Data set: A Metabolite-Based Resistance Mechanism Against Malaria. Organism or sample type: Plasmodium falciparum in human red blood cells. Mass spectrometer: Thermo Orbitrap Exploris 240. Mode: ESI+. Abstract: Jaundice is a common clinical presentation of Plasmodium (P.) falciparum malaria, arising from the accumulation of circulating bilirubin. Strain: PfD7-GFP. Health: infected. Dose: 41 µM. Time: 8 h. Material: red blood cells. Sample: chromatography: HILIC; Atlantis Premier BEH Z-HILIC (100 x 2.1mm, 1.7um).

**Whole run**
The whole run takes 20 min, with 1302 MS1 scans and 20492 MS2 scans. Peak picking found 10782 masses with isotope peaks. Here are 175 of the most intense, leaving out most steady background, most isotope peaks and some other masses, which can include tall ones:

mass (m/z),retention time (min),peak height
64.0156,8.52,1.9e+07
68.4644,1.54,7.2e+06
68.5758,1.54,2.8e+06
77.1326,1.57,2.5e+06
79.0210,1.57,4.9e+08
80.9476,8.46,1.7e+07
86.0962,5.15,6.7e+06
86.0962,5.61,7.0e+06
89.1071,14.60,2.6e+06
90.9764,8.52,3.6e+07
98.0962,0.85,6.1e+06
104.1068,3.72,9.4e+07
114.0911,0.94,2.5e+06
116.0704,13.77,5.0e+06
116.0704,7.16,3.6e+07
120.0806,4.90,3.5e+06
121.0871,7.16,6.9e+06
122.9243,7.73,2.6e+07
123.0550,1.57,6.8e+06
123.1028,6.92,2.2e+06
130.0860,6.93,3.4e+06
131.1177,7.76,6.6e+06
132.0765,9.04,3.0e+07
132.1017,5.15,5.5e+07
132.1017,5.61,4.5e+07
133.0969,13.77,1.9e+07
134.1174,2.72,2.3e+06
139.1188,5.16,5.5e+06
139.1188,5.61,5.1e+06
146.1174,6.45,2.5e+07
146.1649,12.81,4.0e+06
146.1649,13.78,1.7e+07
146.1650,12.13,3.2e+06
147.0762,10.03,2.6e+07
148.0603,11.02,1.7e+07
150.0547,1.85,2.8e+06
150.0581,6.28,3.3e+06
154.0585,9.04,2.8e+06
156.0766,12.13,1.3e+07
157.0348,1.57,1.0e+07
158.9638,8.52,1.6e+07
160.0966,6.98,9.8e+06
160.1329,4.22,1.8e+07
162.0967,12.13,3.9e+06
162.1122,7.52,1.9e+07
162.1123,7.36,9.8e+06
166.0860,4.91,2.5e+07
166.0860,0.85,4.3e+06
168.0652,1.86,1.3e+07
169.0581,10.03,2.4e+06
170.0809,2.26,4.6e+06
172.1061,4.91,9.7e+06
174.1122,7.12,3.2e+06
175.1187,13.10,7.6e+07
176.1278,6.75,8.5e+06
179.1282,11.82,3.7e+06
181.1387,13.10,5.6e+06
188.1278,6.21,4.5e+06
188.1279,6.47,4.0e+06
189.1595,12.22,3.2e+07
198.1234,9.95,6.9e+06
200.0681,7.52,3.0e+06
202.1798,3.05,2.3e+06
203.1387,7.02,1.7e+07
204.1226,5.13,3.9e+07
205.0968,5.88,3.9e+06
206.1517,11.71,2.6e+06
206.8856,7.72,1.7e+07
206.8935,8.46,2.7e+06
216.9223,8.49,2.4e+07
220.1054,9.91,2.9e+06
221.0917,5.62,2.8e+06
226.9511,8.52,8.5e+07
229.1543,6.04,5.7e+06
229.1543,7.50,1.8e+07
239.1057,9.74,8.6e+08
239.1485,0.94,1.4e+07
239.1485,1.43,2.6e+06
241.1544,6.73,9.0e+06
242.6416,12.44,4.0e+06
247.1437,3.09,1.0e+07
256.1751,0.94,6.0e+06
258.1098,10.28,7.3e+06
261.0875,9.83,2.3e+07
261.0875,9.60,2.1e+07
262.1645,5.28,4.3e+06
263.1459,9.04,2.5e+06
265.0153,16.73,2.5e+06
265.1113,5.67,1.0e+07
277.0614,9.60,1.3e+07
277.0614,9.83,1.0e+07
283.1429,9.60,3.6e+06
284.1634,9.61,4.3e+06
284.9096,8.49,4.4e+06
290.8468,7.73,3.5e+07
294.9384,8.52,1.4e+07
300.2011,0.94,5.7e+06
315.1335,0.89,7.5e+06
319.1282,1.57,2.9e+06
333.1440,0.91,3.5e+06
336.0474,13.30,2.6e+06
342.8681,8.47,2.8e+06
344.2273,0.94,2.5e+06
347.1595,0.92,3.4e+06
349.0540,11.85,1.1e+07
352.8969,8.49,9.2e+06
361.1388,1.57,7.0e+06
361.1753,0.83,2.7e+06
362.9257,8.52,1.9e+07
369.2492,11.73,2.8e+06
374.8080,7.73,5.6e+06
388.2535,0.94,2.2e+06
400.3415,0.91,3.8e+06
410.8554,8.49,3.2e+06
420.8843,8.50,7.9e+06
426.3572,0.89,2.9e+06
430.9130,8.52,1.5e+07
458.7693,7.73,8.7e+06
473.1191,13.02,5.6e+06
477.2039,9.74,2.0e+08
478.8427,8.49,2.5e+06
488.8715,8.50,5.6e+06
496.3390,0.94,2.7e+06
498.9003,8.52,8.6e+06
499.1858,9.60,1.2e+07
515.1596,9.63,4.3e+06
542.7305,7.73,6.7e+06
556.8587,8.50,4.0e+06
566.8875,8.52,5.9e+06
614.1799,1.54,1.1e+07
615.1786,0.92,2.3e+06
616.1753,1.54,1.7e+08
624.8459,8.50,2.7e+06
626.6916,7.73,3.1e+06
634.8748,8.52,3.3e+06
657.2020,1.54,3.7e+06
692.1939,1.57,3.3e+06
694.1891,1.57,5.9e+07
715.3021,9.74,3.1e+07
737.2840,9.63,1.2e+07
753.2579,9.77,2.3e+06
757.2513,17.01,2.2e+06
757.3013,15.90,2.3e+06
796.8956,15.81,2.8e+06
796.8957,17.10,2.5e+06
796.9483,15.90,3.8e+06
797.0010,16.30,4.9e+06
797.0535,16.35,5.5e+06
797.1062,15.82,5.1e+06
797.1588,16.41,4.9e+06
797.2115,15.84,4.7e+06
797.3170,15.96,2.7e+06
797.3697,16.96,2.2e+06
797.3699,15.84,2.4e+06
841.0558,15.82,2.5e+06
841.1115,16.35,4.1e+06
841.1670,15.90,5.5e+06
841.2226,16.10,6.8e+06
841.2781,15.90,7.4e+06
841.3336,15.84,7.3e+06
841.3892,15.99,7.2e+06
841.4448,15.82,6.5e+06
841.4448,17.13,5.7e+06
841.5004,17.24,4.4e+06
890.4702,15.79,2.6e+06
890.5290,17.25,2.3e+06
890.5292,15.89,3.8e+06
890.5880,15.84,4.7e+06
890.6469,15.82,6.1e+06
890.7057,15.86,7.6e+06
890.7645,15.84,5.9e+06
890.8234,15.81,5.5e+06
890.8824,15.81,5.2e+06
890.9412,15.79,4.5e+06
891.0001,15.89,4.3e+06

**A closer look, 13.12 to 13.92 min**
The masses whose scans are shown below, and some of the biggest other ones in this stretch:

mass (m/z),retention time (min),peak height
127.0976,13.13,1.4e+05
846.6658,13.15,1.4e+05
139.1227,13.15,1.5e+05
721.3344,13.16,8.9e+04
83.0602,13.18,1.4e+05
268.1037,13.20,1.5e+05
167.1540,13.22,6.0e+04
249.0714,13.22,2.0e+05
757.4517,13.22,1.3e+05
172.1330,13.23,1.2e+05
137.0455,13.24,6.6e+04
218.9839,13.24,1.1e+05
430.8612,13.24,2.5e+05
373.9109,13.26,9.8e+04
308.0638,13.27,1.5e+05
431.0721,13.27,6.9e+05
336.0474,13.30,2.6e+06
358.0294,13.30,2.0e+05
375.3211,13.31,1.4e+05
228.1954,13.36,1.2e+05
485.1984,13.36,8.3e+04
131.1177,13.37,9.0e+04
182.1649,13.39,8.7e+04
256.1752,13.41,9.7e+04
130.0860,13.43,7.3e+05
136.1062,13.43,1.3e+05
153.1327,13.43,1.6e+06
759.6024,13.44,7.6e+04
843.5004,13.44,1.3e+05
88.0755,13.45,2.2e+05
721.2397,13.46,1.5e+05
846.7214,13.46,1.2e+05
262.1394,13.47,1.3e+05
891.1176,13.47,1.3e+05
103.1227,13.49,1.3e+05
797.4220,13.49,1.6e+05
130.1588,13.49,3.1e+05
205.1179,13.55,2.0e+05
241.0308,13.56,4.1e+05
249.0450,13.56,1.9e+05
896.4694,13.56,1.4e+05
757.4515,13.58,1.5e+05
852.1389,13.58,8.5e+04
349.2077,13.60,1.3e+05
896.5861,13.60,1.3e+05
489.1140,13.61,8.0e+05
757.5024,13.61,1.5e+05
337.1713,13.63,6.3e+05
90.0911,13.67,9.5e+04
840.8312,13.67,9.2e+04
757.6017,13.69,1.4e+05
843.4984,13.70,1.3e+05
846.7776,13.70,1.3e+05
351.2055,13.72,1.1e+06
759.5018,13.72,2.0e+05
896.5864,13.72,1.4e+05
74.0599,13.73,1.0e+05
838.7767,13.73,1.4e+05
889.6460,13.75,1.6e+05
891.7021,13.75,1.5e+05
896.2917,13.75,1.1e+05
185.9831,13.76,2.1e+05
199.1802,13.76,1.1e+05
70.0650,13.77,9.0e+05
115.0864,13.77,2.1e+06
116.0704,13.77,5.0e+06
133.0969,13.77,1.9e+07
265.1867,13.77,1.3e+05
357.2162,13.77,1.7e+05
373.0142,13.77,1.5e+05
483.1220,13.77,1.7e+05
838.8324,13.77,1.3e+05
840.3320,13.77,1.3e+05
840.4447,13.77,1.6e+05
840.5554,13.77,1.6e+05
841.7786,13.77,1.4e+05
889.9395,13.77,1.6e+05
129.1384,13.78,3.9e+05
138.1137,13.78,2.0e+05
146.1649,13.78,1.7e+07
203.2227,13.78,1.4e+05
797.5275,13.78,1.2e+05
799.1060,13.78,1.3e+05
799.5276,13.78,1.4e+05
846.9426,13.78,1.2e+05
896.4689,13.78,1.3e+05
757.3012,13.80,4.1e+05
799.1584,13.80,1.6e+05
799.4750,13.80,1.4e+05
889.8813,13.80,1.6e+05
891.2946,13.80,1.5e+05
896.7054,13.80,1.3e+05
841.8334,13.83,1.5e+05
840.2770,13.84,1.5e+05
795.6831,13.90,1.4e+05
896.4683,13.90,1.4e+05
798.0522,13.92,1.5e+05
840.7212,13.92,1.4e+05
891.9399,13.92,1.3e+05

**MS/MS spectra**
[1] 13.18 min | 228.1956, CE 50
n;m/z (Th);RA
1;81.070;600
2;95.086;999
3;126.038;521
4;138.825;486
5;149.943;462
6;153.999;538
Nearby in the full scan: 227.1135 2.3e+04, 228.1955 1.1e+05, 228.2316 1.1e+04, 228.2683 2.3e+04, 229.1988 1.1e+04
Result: Ion formula C13H26NO2+; adduct and structure open.

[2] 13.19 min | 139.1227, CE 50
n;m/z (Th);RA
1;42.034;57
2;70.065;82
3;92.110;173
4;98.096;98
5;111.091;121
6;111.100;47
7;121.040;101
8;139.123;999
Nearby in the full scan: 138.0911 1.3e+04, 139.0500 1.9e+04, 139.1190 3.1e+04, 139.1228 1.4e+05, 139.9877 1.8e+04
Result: Ion formula C8H15N2+; adduct and structure open. Estimated probability 0.99.
Peak assignments:
- m/z 139.123 C8H15N2+ (precursor)
- m/z 111.091 C6H11N2+
- m/z 98.096 C6H12N+
- m/z 70.065 C4H8N+
- m/z 42.034 C2H4N+

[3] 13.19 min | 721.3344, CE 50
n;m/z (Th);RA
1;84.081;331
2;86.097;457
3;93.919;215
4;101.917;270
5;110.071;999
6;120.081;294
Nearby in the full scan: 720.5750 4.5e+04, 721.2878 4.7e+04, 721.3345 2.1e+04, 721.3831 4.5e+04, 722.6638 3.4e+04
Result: Small ions: 120.081 C8H10N+, 110.071 C5H8N3+, 86.097 C5H12N+, 84.081 C5H10N+. Possible markers: 120.081 (phenylalanine immonium), 110.071 (histidine immonium), 86.097 (leucine or isoleucine immonium). Formula: undetermined. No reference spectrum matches. The spectrum may be mixed.

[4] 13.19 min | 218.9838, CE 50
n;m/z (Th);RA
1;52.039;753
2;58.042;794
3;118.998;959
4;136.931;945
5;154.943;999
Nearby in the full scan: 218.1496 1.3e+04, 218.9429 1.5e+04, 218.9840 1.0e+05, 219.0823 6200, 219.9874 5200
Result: Reads as inorganic or metal-containing ion. A better scan would help confirm this. Estimated probability 0.78.

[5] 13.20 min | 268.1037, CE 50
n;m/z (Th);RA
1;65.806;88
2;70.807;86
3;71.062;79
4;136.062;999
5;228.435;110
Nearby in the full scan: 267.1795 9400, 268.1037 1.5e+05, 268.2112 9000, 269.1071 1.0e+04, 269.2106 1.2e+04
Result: Ion formula C10H14N5O4+; adduct and structure open. A better scan would help confirm this. Estimated probability 0.95.
Candidates for C10H13N5O4 [M+H]+, with the chance of each:
- 2-(hydroxymethyl)-5-(2-imino-1H-purin-9-yl)oxolane-3,4-diol, N=c1nc2c(c[nH]1)ncn2C1OC(CO)C(O)C1O (13%)
- Adenosine, Nc1ncnc2c1ncn2C1OC(CO)C(O)C1O (4%)
- 2-(6-aminopurin-9-yl)oxane-3,4,5-triol, Nc1ncnc2c1ncn2C1OCC(O)C(O)C1O (4%)
- none of these (79%)
Peak assignments:
- m/z 136.062 C5H6N5+

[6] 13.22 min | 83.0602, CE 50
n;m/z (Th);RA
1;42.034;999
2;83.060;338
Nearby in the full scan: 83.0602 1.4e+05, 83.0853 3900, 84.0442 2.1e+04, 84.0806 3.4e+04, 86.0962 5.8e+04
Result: Ion formula C4H7N2+; adduct and structure open. A better scan would help confirm this. Estimated probability 0.98.
Peak assignments:
- m/z 83.060 C4H7N2+ (precursor)
- m/z 42.034 C2H4N+

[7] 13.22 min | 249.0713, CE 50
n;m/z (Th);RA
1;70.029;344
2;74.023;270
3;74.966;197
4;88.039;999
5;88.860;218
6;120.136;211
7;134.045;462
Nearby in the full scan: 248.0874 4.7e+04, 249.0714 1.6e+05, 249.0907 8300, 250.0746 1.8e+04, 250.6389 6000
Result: [M+H]+ of C8H12N2O7; a weak lead is Aspartyl-Aspartate, NC(CC(=O)O)C(=O)NC(CC(=O)O)C(=O)O or something close to it. Estimated probability 0.54.
Peak assignments:
- m/z 134.045 C4H8NO4+
- m/z 88.039 C3H6NO2+
- m/z 74.023 C2H4NO2+
- m/z 70.029 C3H4NO+

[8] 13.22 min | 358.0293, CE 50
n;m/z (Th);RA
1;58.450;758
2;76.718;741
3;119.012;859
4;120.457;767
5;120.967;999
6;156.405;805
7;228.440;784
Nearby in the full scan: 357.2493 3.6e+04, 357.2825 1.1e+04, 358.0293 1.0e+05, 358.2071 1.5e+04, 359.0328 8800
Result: Best ion formula, uncertain: C11H14NNaO9P+. This ion alone may not settle the call. Much of the strong signal is not assigned to this ion.

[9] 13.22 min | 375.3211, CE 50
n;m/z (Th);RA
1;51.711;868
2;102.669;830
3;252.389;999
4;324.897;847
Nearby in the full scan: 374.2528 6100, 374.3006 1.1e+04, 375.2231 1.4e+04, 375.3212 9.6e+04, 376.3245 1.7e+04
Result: Best ion formula, uncertain: C20H43N2O4+. A better scan would help confirm this. Much of the strong signal is not assigned to this ion.

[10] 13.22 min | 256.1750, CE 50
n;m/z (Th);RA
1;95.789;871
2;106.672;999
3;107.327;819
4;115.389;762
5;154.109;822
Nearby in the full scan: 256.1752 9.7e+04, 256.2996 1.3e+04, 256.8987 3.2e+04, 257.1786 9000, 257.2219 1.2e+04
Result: Ion formula C10H26NO6+; adduct and structure open. This ion alone may not settle the call. Much of the strong signal is not assigned to this ion.

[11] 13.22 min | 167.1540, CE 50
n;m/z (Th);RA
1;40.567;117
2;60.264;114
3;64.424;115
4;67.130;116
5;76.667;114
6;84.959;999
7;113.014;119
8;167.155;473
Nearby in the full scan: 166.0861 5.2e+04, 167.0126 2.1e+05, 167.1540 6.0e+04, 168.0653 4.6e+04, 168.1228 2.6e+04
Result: Reads as inorganic or metal-containing ion. A better scan would help confirm this. Estimated probability 0.78. The spectrum may be mixed.

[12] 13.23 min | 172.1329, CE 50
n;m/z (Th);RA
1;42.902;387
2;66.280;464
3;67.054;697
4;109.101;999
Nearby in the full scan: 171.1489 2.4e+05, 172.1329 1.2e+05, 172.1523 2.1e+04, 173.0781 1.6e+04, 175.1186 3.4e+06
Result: Ion formula C9H18NO2+; adduct and structure open. Estimated probability 0.99.
Peak assignments:
- m/z 109.101 C8H13+
- m/z 67.054 C5H7+

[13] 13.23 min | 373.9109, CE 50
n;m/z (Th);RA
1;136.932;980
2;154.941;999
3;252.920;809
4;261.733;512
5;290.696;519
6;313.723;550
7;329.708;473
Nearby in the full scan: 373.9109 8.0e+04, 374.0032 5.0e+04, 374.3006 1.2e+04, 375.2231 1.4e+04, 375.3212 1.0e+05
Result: Reads as inorganic or metal-containing ion. Estimated probability 0.65.

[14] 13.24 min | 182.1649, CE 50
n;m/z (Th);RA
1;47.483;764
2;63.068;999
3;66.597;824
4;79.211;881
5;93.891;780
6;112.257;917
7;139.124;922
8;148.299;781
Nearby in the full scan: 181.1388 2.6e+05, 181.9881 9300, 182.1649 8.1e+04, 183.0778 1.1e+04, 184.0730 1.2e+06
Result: Ion formula C10H20N3+; adduct and structure open. A better scan would help confirm this. Much of the strong signal is not assigned to this ion.

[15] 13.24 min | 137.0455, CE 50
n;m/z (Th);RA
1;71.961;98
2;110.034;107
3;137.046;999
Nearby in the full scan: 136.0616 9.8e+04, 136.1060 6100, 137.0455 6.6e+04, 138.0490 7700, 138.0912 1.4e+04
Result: Ion C5H5N4O+, likely [M+H]+ of C5H4N4O; structure open. A better scan would help confirm this. Estimated probability 0.80.
Candidates for C5H4N4O [M+H]+, with the chance of each:
- Allopurinol, Oc1ncnc2n[nH]cc12 (33%)
- 3a,6-dihydropyrazolo[4,3-d]pyrimidin-7-one, O=C1NC=NC2C=NN=C12 (8%)
- 1,7a-dihydroimidazo[4,5-b]pyrazin-2-one, O=C1N=C2N=CC=NC2N1 (7%)
- none of these (52%)
Peak assignments:
- m/z 137.046 C5H5N4O+ (precursor)
- m/z 110.034 C4H4N3O+

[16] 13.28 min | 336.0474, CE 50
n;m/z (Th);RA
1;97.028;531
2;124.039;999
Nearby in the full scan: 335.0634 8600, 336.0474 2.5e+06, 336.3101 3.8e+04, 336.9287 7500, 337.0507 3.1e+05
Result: [M+H]+ of C11H14NO9P: nicotinate mononucleotide, O=C([O-])c1ccc[n+](C2OC(COP(=O)(O)O)C(O)C2O)c1. Estimated probability 0.95.
Candidates for C11H14NO9P [M+H]+, with the chance of each:
- nicotinate mononucleotide, O=C([O-])c1ccc[n+](C2OC(COP(=O)(O)O)C(O)C2O)c1 (95%)
- none of these (5%)
Peak assignments:
- m/z 124.039 C6H6NO2+ (piece *[n+]1cccc(C(=O)[O-])c1)
- m/z 97.028 C5H5O2+

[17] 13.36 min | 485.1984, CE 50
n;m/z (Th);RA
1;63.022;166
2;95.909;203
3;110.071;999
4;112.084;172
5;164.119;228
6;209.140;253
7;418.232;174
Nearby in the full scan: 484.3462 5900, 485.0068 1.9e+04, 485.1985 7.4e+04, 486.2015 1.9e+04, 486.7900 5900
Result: Ion C19H29N6O9+, likely [M+H]+ of C19H28N6O9; structure open. Estimated probability 0.94. Likely class: Polypeptides.
Candidates for C19H28N6O9 [M+H]+, with the chance of each:
- CC(C)C(NC(=O)C(N)Cc1cnc[nH]1)C(=O)NC(CC(=O)O)C(=O)NC(CC(=O)O)C(=O)O (in silico) (14%)
- none of these (86%)
Peak assignments:
- m/z 209.140 C10H17N4O+
- m/z 164.119 C9H14N3+
- m/z 110.071 C5H8N3+

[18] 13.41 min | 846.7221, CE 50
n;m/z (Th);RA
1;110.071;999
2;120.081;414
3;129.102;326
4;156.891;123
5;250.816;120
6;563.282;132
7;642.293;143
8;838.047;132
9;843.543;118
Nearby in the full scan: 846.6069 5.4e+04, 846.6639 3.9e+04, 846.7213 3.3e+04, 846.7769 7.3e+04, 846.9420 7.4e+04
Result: Small ions: 129.102 C6H13N2O+, 120.081 C8H10N+, 110.071 C5H8N3+. Possible markers: 120.081 (phenylalanine immonium), 110.071 (histidine immonium). Formula: undetermined. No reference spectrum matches. The spectrum may be mixed.

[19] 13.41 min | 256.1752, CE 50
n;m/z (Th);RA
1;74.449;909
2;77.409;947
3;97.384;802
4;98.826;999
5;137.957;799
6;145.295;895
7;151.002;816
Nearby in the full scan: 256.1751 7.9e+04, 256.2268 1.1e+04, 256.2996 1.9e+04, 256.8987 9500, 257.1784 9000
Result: Ion formula C10H26NO6+; adduct and structure open. This ion alone may not settle the call. Much of the strong signal is not assigned to this ion.

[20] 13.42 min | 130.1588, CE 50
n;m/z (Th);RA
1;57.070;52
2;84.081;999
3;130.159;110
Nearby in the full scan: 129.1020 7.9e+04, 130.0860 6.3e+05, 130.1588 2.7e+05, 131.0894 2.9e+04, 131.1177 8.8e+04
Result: Best ion formula, uncertain: C8H20N+. Much of the strong signal is not assigned to this ion. The spectrum may be mixed.

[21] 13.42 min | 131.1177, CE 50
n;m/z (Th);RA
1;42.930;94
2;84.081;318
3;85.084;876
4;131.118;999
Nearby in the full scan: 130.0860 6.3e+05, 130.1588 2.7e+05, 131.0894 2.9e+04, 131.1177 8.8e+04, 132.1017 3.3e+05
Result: Ion formula C6H15N2O+; adduct and structure open.

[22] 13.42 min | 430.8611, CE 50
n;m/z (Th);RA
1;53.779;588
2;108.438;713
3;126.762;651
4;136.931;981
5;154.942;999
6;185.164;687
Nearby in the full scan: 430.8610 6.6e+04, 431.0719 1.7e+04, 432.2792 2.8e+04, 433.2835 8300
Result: Reads as inorganic or metal-containing ion. A better scan would help confirm this. Estimated probability 0.78.

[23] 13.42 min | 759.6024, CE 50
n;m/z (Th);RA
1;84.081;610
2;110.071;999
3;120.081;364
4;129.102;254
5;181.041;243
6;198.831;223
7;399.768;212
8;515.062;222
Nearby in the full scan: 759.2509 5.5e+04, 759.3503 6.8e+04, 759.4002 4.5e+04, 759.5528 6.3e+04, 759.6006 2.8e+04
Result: Small ions: 129.102 C6H13N2O+, 120.081 C8H10N+, 110.071 C5H8N3+, 84.081 C5H10N+. Possible markers: 120.081 (phenylalanine immonium), 110.071 (histidine immonium), 84.081 (lysine or pipecolate immonium). Formula: undetermined. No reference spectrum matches. The spectrum may be mixed.

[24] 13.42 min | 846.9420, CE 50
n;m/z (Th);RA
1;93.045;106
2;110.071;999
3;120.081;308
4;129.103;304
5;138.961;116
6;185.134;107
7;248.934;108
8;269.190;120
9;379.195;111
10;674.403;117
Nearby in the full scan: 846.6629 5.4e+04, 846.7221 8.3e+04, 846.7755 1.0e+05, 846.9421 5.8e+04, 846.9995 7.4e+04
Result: Small ions: 129.103 C6H13N2O+, 120.081 C8H10N+, 110.071 C5H8N3+. Possible markers: 120.081 (phenylalanine immonium), 110.071 (histidine immonium). Formula: undetermined. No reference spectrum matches. The spectrum may be mixed.

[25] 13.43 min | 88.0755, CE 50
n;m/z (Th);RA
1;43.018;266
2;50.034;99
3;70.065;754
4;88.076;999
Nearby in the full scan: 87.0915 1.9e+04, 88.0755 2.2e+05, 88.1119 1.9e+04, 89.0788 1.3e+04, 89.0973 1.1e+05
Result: Ion C4H10NO+, likely [M+H]+ of C4H9NO; structure open. Estimated probability 0.83.
Candidates for C4H9NO [M+H]+, with the chance of each:
- 2-(1-Aziridinyl)ethanol, OCCN1CC1 (32%)
- none of these (68%)
Peak assignments:
- m/z 88.076 C4H10NO+ (precursor)
- m/z 70.065 C4H8N+
- m/z 43.018 C2H3O+

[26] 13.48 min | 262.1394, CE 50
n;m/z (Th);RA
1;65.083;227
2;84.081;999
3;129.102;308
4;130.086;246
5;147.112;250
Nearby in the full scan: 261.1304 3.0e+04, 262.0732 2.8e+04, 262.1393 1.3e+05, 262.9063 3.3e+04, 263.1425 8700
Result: Ion C10H20N3O5+, likely [M+H]+ of C10H19N3O5; structure open. Estimated probability 0.97.
Candidates for C10H19N3O5 [M+H]+, with the chance of each:
- Aspartylysine, NCCCCC(NC(=O)CC(N)C(=O)O)C(=O)O (48%)
- Alpha-Aspartyl-lysine, NCCCCC(NC(=O)C(N)CC(=O)O)C(=O)O (3%)
- none of these (49%)
Peak assignments:
- m/z 147.112 C6H15N2O2+
- m/z 130.086 C6H12NO2+
- m/z 129.102 C6H13N2O+
- m/z 84.081 C5H10N+

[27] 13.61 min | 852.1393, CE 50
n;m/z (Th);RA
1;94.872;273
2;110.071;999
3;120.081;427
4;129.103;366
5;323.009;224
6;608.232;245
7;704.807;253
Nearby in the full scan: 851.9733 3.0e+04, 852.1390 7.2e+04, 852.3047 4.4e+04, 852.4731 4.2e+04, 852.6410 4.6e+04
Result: Small ions: 120.081 C8H10N+, 110.071 C5H8N3+. Possible markers: 120.081 (phenylalanine immonium), 110.071 (histidine immonium). Formula: undetermined. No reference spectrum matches. The spectrum may be mixed.

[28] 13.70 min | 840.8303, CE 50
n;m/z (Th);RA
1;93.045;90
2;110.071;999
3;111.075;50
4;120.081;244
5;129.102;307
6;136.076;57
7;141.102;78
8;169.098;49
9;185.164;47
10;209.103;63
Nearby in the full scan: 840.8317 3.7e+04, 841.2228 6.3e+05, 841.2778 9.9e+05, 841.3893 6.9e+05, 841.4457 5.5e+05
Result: Small ions: 141.102 C7H13N2O+, 136.076 C8H10NO+, 129.102 C6H13N2O+, 120.081 C8H10N+, 110.071 C5H8N3+, 93.045 C5H5N2+. Possible markers: 120.081 (phenylalanine immonium), 110.071 (histidine immonium). Formula: undetermined. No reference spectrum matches. The spectrum may be mixed.

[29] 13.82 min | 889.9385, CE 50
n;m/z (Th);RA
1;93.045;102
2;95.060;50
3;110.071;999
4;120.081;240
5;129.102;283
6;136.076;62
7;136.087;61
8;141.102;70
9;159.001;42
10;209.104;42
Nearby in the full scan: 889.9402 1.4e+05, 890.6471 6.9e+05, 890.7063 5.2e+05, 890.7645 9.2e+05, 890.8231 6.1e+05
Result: Small ions: 141.102 C7H13N2O+, 136.087 C7H10N3+, 136.076 C8H10NO+, 129.102 C6H13N2O+, 120.081 C8H10N+, 110.071 C5H8N3+, 93.045 C5H5N2+. Possible markers: 120.081 (phenylalanine immonium), 110.071 (histidine immonium). Formula: undetermined. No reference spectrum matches. The spectrum may be mixed.

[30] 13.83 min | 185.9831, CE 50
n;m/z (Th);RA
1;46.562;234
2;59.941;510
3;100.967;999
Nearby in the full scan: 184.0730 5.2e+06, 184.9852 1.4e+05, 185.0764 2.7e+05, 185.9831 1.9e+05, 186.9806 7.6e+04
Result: Reads as inorganic or metal-containing ion. A better scan would help confirm this. Estimated probability 0.78.

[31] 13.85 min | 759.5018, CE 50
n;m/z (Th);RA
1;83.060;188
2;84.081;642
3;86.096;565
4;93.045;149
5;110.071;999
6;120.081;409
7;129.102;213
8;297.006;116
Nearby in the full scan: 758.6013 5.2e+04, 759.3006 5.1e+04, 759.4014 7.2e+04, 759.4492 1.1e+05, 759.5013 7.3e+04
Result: Small ions: 129.102 C6H13N2O+, 120.081 C8H10N+, 110.071 C5H8N3+, 93.045 C5H5N2+, 86.096 C5H12N+, 84.081 C5H10N+, 83.060 C4H7N2+. Possible markers: 120.081 (phenylalanine immonium), 110.071 (histidine immonium), 86.096 (leucine or isoleucine immonium). Formula: undetermined. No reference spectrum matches. The spectrum may be mixed.

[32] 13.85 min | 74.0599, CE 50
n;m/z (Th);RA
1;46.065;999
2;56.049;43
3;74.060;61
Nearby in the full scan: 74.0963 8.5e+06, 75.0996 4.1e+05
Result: Tentatively Dimethylformamide, CN(C)C=O (C3H7NO, [M+H]+). Estimated probability 0.53. The spectrum may be mixed.
Candidates for C3H7NO [M+H]+, with the chance of each:
- Dimethylformamide, CN(C)C=O (53%)
- N-Methylacetamide, CNC(C)=O (13%)
- Aminoacetone, CC(=O)CN (4%)
- Propanamide, CCC(N)=O (3%)
- none of these (27%)
Peak assignments:
- m/z 74.060 C3H8NO+ (precursor)
- m/z 56.049 C3H6N+
- m/z 46.065 C2H8N+

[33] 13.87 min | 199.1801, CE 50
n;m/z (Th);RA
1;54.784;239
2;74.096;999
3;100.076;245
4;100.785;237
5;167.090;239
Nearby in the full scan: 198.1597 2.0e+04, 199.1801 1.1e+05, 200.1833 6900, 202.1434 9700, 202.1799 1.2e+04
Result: Ion C11H23N2O+, likely [M+H]+ of C11H22N2O; structure open. Estimated probability 0.88. Likely class: Organic carbonic acids and derivatives.
Candidates for C11H22N2O [M+H]+, with the chance of each:
- 3-cyclohexyl-1,1-diethylurea, CCN(CC)C(=O)NC1CCCCC1 (37%)
- none of these (63%)
Peak assignments:
- m/z 100.076 C5H10NO+
- m/z 74.096 C4H12N+

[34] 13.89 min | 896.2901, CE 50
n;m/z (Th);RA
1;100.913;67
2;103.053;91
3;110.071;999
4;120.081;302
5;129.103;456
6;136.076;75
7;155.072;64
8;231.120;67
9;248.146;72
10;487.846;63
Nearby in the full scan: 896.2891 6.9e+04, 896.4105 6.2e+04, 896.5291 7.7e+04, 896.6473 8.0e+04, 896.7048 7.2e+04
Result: Small ions: 129.103 C6H13N2O+, 120.081 C8H10N+, 110.071 C5H8N3+. Possible markers: 120.081 (phenylalanine immonium), 110.071 (histidine immonium). Formula: undetermined. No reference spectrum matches. The spectrum may be mixed.

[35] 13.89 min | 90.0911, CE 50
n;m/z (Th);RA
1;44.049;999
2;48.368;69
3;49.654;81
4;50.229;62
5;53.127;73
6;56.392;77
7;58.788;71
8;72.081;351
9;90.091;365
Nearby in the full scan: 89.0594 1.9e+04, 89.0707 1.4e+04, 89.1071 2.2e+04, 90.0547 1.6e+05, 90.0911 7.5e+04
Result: Ion C4H12NO+, likely [M+H]+ of C4H11NO; structure open. Estimated probability 0.99. Likely class: Organonitrogen compounds. The spectrum may be mixed.
Candidates for C4H11NO [M+H]+, with the chance of each:
- Dimethylethanolamine, CN(C)CCO (40%)
- 2-(ethylamino)ethanol, CCNCCO (12%)
- 3-(methylamino)propan-1-ol, CNCCCO (4%)
- none of these (44%)
Peak assignments:
- m/z 90.091 C4H12NO+ (precursor)
- m/z 72.081 C4H10N+
- m/z 44.049 C2H6N+

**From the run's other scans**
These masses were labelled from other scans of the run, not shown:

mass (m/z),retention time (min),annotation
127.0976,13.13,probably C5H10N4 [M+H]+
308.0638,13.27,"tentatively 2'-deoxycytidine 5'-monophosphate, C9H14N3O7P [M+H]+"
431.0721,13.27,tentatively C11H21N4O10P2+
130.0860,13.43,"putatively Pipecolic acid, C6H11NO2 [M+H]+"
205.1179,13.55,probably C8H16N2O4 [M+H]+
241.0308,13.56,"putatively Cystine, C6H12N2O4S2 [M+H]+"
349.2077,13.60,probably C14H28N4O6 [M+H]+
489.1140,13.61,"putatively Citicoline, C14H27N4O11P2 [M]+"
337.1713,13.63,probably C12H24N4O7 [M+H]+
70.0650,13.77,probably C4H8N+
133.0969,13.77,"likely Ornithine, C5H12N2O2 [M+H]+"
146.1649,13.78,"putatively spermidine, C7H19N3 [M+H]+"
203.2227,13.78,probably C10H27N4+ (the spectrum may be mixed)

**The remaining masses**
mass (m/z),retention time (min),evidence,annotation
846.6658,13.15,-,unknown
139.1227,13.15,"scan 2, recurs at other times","C8H15N2+ (perhaps background, or a peak's tail)"
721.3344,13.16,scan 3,unknown
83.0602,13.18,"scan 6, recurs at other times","probably C4H7N2+ (perhaps background, or a peak's tail)"
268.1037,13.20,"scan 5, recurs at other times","probably C10H14N5O4+ (perhaps background, or a peak's tail)"
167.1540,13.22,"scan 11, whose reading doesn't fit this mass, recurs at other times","unknown (perhaps background, or a peak's tail)"
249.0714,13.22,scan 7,"tentatively Aspartyl-Aspartate or an isomer, C8H12N2O7 [M+H]+"
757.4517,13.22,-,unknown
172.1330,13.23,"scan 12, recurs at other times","C9H18NO2+ (perhaps background, or a peak's tail)"
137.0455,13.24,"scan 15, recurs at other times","probably C5H4N4O [M+H]+ (perhaps background, or a peak's tail)"
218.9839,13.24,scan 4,probably an inorganic or metal-containing ion
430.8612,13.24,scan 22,probably an inorganic or metal-containing ion
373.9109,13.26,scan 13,probably an inorganic or metal-containing ion
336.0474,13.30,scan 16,"nicotinate mononucleotide, C11H14NO9P [M+H]+"
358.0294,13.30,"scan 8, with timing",probably [M+Na]+ of the molecule that gives 336.0474 (nicotinate mononucleotide)
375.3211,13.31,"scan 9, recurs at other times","tentatively C20H43N2O4+ (the spectrum may be mixed) (perhaps background, or a peak's tail)"
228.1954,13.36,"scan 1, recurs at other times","probably C13H26NO2+ (perhaps background, or a peak's tail)"
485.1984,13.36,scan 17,probably C19H28N6O9 [M+H]+
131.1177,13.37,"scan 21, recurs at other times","probably C6H15N2O+ (perhaps background, or a peak's tail)"
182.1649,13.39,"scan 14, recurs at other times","probably C10H20N3+ (the spectrum may be mixed) (perhaps background, or a peak's tail)"
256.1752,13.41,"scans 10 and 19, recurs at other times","probably C10H26NO6+ (the spectrum may be mixed) (perhaps background, or a peak's tail)"
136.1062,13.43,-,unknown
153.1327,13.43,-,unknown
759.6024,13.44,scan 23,unknown
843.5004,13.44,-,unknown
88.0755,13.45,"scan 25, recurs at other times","probably C4H9NO [M+H]+ (perhaps background, or a peak's tail)"
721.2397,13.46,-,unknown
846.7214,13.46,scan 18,unknown
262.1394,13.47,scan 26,probably C10H19N3O5 [M+H]+
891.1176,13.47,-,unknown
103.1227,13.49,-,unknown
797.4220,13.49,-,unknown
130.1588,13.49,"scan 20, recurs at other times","tentatively C8H20N+ (the spectrum may be mixed) (perhaps background, or a peak's tail)"
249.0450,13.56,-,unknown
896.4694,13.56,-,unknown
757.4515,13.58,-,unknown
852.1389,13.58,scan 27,unknown
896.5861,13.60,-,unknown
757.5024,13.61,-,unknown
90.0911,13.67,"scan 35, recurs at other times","probably C4H11NO [M+H]+ (the spectrum may be mixed) (perhaps background, or a peak's tail)"
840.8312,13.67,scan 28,unknown
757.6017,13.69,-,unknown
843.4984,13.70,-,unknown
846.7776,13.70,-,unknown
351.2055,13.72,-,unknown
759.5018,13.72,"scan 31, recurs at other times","unknown (perhaps background, or a peak's tail)"
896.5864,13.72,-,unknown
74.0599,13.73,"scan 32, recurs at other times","tentatively Dimethylformamide, C3H7NO [M+H]+ (the spectrum may be mixed), usually a lab contaminant (perhaps background, or a peak's tail)"
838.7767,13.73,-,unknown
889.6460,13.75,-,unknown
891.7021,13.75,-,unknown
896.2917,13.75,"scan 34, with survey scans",probably an isotope peak of 894.2905
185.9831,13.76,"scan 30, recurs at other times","probably an inorganic or metal-containing ion (perhaps background, or a peak's tail)"
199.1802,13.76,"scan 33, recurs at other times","probably C11H22N2O [M+H]+ (perhaps background, or a peak's tail)"
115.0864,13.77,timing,probably [M+H-H2O]+ of the molecule that gives 133.0969 (likely Ornithine)
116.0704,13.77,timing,probably [M+H-NH3]+ of the molecule that gives 133.0969 (likely Ornithine)
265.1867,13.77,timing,probably [2M+H]+ of the molecule that gives 133.0969 (likely Ornithine)
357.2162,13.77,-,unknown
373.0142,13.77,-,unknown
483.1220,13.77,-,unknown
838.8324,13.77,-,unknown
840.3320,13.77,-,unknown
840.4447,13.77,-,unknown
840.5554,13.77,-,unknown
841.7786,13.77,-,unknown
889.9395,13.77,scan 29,unknown
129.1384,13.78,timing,probably [M+H-NH3]+ of the molecule that gives 146.1649 (putatively spermidine)
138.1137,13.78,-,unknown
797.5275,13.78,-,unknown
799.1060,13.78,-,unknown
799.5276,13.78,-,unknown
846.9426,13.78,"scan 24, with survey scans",probably an isotope peak of 846.6096
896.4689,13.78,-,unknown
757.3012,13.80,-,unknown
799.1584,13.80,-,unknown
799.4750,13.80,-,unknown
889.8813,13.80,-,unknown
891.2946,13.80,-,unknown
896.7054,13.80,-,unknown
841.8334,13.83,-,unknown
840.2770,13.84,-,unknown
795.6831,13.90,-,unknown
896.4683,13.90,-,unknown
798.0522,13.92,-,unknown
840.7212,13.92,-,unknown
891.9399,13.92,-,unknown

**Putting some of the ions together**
- At 13.30 min, 2 masses probably come from one molecule, nicotinate mononucleotide (C11H14NO9P): 336.0474 [M+H]+ and 358.0294 [M+Na]+.
- At 13.77 min, 4 masses probably come from one molecule, likely Ornithine (C5H12N2O2): 133.0969 [M+H]+, 115.0864 [M+H-H2O]+, 265.1867 [2M+H]+ and 116.0704 [M+H-NH3]+.
- At 13.78 min, 2 masses probably come from one molecule, putatively spermidine (C7H19N3): 146.1649 [M+H]+ and 129.1384 [M+H-NH3]+.